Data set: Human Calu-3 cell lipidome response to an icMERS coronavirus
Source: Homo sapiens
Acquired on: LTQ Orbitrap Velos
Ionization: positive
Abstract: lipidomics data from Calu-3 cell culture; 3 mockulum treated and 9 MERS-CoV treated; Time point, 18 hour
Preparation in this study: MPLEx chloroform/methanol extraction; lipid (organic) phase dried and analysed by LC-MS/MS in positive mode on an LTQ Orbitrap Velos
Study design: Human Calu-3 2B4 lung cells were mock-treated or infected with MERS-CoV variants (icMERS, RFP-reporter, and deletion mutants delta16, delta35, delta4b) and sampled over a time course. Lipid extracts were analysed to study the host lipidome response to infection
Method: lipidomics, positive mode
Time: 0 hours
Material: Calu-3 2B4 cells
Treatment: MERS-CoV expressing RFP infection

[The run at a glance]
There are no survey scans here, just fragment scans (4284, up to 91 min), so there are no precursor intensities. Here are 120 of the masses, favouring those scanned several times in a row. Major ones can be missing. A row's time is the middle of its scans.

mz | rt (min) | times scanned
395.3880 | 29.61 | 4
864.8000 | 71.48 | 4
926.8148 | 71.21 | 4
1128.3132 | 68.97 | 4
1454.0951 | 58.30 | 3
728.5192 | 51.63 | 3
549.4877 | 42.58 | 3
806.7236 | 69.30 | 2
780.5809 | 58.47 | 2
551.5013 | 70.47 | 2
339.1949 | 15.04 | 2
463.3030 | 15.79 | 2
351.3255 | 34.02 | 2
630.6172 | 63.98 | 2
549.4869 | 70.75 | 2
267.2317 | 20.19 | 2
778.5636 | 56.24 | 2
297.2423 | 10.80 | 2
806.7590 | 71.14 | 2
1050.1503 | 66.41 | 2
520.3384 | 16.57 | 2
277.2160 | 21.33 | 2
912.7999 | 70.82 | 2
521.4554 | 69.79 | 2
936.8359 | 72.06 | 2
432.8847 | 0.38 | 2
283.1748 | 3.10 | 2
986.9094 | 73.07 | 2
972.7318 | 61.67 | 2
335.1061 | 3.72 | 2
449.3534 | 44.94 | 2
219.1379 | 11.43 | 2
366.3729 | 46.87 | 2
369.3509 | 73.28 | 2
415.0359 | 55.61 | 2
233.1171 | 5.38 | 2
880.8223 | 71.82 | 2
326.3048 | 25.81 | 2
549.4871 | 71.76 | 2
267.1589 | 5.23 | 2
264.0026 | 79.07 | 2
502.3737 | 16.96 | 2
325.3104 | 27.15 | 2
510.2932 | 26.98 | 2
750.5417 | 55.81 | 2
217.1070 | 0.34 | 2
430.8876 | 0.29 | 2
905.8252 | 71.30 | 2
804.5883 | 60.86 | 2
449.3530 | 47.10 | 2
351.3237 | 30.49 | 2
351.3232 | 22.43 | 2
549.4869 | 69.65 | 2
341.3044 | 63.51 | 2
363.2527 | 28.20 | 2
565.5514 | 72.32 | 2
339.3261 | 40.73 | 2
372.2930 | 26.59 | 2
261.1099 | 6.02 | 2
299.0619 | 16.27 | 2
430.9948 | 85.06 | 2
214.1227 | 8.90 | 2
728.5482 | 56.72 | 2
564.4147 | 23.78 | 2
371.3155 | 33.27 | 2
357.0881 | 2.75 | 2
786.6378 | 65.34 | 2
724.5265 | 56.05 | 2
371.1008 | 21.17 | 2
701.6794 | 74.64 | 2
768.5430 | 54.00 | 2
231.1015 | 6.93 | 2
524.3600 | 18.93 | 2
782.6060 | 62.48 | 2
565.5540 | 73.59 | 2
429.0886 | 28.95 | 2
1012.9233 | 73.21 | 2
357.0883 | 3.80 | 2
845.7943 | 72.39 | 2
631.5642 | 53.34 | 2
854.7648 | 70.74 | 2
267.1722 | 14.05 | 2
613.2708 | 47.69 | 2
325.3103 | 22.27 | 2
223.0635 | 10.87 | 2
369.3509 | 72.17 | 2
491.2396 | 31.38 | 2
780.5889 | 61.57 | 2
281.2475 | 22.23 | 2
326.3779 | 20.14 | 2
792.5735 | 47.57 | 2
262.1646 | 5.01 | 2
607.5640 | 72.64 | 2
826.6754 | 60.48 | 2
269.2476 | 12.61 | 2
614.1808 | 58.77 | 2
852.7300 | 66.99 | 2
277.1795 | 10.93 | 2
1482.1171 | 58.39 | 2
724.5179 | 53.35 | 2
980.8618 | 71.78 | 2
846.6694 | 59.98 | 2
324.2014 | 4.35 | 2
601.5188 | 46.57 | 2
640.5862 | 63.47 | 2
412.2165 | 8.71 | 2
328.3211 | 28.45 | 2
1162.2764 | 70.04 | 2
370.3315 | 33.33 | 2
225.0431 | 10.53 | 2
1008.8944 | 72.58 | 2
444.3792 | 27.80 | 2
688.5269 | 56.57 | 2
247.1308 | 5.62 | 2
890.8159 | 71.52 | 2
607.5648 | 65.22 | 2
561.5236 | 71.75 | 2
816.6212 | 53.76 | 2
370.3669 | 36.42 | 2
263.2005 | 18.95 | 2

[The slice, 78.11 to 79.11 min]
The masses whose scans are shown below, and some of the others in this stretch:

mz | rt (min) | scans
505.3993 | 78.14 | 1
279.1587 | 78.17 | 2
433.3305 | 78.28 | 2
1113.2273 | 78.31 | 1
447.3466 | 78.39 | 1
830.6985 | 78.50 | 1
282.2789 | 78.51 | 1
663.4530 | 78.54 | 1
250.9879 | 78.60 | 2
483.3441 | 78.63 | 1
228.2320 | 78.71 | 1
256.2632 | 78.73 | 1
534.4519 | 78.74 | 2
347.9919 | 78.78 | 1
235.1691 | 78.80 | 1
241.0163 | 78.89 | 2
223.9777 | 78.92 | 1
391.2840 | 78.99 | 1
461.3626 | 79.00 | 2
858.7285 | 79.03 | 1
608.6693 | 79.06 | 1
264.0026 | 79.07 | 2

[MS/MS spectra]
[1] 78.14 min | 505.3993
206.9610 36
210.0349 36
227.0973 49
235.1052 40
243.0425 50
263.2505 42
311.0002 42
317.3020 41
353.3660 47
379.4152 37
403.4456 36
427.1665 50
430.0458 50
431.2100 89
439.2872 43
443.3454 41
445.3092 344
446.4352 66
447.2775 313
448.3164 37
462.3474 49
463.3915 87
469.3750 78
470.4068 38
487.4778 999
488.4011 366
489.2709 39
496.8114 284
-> Best ion formula, uncertain: C30H53N2O4+. A better scan would help confirm this.

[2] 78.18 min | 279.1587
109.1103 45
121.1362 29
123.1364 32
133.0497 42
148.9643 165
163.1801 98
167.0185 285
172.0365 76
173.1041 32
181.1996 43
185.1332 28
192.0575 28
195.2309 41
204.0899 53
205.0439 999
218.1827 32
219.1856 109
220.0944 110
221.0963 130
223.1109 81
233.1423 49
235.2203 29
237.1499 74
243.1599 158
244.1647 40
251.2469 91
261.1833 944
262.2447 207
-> Best ion formula, uncertain: C16H23O4+. A better scan would help confirm this. Some main peaks are unassigned, so the spectrum may be mixed.

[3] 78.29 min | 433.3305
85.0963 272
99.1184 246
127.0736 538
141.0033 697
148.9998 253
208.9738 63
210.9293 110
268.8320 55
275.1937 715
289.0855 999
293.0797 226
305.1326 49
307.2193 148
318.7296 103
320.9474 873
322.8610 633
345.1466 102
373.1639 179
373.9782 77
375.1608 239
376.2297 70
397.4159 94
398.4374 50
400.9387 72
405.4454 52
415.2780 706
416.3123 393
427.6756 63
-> Best ion formula, uncertain: C27H45O4+. A better scan would help confirm this. Some main peaks are unassigned, so the spectrum may be mixed.

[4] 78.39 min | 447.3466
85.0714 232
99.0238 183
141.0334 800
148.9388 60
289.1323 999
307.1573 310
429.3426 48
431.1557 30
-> Best ion formula, uncertain: C28H47O4+. A better scan would help confirm this. Some main peaks are unassigned, so the spectrum may be mixed.

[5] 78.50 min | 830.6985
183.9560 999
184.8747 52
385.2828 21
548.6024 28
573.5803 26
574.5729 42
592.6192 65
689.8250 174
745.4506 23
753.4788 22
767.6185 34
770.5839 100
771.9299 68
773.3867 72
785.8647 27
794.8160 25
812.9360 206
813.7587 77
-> Best ion formula, uncertain: C48H97NO7P+. A better scan would help confirm this.

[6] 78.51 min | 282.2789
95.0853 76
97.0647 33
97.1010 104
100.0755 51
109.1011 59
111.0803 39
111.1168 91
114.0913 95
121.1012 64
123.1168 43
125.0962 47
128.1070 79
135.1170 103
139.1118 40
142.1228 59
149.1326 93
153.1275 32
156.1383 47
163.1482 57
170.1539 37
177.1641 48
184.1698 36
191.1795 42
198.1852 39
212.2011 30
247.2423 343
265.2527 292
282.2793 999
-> Tentatively the lipid FA 18:1 amide (C18H35NO, [M+H]+).
Assigned peaks: 282.2793 = precursor | 265.2527 = C18H33O+ loss of NH3 | 247.2423 = C18H31+ loss of H2O + NH3 | 212.2011 = C13H26NO+ loss of C5H10 | 198.1852 = C12H24NO+ loss of C6H12 | 184.1698 = C11H22NO+ loss of C7H14 | 170.1539 = C10H20NO+ loss of C8H16 | 156.1383 = C9H18NO+ loss of C9H18 | 153.1275 = C10H17O+ loss of C8H19N | 149.1326 = C11H17+ | 142.1228 = C8H16NO+ loss of C10H20 | 139.1118 = C9H15O+ loss of C9H21N | 135.1170 = C10H15+ | 128.1070 = C7H14NO+ loss of C11H22 | 125.0962 = C8H13O+ loss of C10H23N | 123.1168 = C9H15+ loss of C9H21NO | 121.1012 = C9H13+ | 114.0913 = C6H12NO+ loss of C12H24 | 111.1168 = C8H15+ loss of C10H21NO | 111.0803 = C7H11O+ loss of C11H25N | 109.1011 = C8H13+ loss of C10H23NO | 100.0755 = C5H10NO+ loss of C13H26 | 97.1010 = C7H13+ loss of C11H23NO | 97.0647 = C6H9O+ loss of C12H27N | 95.0853 = C7H11+ loss of C11H25NO

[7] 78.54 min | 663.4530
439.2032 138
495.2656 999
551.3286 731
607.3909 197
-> Tentatively Tris(2,4-di-tert-butylphenyl)phosphate, CC(C)(C)c1ccc(OP(=O)(Oc2ccc(C(C)(C)C)cc2C(C)(C)C)Oc2ccc(C(C)(C)C)cc2C(C)(C)C)c(C(C)(C)C)c1 (C42H63O4P, [M+H]+). Likely class: Organic phosphoric acids and derivatives.
Candidates for C42H63O4P [M+H]+, with the chance of each: Tris(2,4-di-tert-butylphenyl)phosphate, CC(C)(C)c1ccc(OP(=O)(Oc2ccc(C(C)(C)C)cc2C(C)(C)C)Oc2ccc(C(C)(C)C)cc2C(C)(C)C)c(C(C)(C)C)c1 (54%) | tris(3,5-ditert-butylphenyl) phosphate, CC(C)(C)c1cc(OP(=O)(Oc2cc(C(C)(C)C)cc(C(C)(C)C)c2)Oc2cc(C(C)(C)C)cc(C(C)(C)C)c2)cc(C(C)(C)C)c1 (4%) | not listed (42%)
Assigned peaks: 607.3909 = C38H56O4P+ loss of C4H8 | 551.3286 = C34H48O4P+ loss of C8H16 | 495.2656 = C30H40O4P+ loss of C12H24 | 439.2032 = C26H32O4P+

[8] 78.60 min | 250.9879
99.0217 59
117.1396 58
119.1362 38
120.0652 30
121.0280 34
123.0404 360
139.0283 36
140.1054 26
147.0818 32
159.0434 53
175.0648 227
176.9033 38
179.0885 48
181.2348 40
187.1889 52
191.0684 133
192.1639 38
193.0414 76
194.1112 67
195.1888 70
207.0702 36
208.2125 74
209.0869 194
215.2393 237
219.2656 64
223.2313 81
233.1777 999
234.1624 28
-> Reads as inorganic or metal-containing ion. A better scan would help confirm this.

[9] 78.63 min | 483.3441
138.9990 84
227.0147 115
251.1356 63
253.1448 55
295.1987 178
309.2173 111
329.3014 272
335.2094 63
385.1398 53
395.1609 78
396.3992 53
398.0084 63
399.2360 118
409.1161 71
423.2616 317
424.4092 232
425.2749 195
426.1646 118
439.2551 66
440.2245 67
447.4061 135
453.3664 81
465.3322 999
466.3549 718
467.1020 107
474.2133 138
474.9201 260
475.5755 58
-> Best ion formula, uncertain: C29H48NaO4+. A better scan would help confirm this.

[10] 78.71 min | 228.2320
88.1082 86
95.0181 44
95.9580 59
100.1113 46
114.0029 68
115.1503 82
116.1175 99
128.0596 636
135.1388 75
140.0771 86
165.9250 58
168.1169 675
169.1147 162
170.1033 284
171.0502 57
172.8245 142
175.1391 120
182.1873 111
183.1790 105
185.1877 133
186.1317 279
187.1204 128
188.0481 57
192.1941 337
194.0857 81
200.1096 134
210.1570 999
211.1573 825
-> Best ion formula, uncertain: C14H30NO+. Some main peaks are unassigned, so the spectrum may be mixed.

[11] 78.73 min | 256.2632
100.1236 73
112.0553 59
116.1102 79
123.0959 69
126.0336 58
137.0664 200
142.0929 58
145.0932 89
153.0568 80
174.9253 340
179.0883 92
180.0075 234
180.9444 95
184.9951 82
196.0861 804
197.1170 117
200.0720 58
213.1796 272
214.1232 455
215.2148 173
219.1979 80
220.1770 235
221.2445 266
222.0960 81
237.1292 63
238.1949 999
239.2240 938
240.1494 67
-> Best ion formula, uncertain: C16H34NO+. A better scan would help confirm this.

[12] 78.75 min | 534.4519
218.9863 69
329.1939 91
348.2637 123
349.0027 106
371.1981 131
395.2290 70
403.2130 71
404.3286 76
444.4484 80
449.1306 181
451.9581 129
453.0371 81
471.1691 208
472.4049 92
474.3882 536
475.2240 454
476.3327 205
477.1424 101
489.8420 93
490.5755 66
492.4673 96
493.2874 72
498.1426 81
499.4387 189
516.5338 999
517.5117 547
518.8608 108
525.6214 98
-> Best ion formula, uncertain: C33H60NO4+. A better scan would help confirm this.

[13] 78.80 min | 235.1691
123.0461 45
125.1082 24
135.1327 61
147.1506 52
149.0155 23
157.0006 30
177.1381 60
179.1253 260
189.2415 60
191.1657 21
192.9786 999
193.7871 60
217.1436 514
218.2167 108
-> Best ion formula, uncertain: C15H23O2+. A better scan would help confirm this. Some main peaks are unassigned, so the spectrum may be mixed.

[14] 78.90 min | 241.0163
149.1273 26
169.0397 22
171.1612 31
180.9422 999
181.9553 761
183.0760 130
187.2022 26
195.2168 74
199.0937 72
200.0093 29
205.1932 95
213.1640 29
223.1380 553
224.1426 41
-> Reads as inorganic or metal-containing ion.

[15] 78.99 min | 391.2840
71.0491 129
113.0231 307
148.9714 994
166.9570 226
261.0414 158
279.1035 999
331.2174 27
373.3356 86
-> Best ion formula, uncertain: C24H39O4+. A better scan would help confirm this. Some main peaks are unassigned, so the spectrum may be mixed.

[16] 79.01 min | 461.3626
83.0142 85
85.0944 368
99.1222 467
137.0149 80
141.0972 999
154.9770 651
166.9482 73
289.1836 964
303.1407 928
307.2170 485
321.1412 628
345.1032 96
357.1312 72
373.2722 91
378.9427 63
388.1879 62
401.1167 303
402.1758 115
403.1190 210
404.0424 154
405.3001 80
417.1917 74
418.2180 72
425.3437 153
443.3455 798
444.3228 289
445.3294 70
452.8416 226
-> Best ion formula, uncertain: C29H49O4+. A better scan would help confirm this. Some main peaks are unassigned, so the spectrum may be mixed.

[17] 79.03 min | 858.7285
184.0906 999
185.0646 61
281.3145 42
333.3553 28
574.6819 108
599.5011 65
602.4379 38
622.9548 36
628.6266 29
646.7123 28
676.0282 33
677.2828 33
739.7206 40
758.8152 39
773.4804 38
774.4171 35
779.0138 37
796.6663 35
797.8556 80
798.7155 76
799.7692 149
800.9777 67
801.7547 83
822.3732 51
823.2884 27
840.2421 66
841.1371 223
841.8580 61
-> Best ion formula, uncertain: C50H101NO7P+. A better scan would help confirm this. Some main peaks are unassigned, so the spectrum may be mixed.

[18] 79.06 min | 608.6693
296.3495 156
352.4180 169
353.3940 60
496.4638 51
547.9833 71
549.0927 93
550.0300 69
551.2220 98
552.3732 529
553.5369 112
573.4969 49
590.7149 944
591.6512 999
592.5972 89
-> Reads as inorganic or metal-containing ion.

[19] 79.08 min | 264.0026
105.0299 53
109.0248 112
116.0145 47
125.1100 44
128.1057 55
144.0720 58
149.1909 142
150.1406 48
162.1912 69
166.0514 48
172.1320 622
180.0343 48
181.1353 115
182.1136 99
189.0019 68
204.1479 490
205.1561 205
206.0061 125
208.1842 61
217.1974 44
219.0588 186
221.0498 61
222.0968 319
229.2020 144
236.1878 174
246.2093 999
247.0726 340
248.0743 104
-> Reads as inorganic or metal-containing ion. A better scan would help confirm this.

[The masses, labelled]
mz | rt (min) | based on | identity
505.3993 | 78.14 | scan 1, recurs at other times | tentatively C30H53N2O4+ (perhaps background, or a peak's tail)
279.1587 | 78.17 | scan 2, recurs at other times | tentatively C16H23O4+ (the spectrum may be mixed) (perhaps background, or a peak's tail)
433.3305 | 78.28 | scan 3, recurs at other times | tentatively C27H45O4+ (the spectrum may be mixed) (perhaps background, or a peak's tail)
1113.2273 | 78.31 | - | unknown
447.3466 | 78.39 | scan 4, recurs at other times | tentatively C28H47O4+ (the spectrum may be mixed) (perhaps background, or a peak's tail)
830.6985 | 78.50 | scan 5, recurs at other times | tentatively C48H97NO7P+ (perhaps background, or a peak's tail)
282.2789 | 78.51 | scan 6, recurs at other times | tentatively FA 18:1 amide, C18H35NO [M+H]+, usually a lab contaminant (perhaps background, or a peak's tail)
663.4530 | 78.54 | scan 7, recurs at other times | tentatively Tris(2,4-di-tert-butylphenyl)phosphate, C42H63O4P [M+H]+, usually a lab contaminant (perhaps background, or a peak's tail)
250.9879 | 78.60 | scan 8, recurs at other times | probably an inorganic or metal-containing ion (perhaps background, or a peak's tail)
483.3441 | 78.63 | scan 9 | tentatively C29H48NaO4+
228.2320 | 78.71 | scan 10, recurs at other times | tentatively C14H30NO+ (the spectrum may be mixed) (perhaps background, or a peak's tail)
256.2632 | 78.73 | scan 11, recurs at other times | tentatively C16H34NO+ (perhaps background, or a peak's tail)
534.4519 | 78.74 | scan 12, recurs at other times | tentatively C33H60NO4+ (perhaps background, or a peak's tail)
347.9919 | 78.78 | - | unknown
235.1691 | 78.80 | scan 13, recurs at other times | tentatively C15H23O2+ (the spectrum may be mixed) (perhaps background, or a peak's tail)
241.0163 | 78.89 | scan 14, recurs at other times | probably an inorganic or metal-containing ion (perhaps background, or a peak's tail)
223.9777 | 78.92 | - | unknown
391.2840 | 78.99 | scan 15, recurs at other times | tentatively C24H39O4+ (the spectrum may be mixed) (perhaps background, or a peak's tail)
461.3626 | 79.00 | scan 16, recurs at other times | tentatively C29H49O4+ (the spectrum may be mixed) (perhaps background, or a peak's tail)
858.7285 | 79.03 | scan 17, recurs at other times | tentatively C50H101NO7P+ (the spectrum may be mixed) (perhaps background, or a peak's tail)
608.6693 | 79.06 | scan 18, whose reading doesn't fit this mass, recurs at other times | unknown (perhaps background, or a peak's tail)
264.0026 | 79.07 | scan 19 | probably an inorganic or metal-containing ion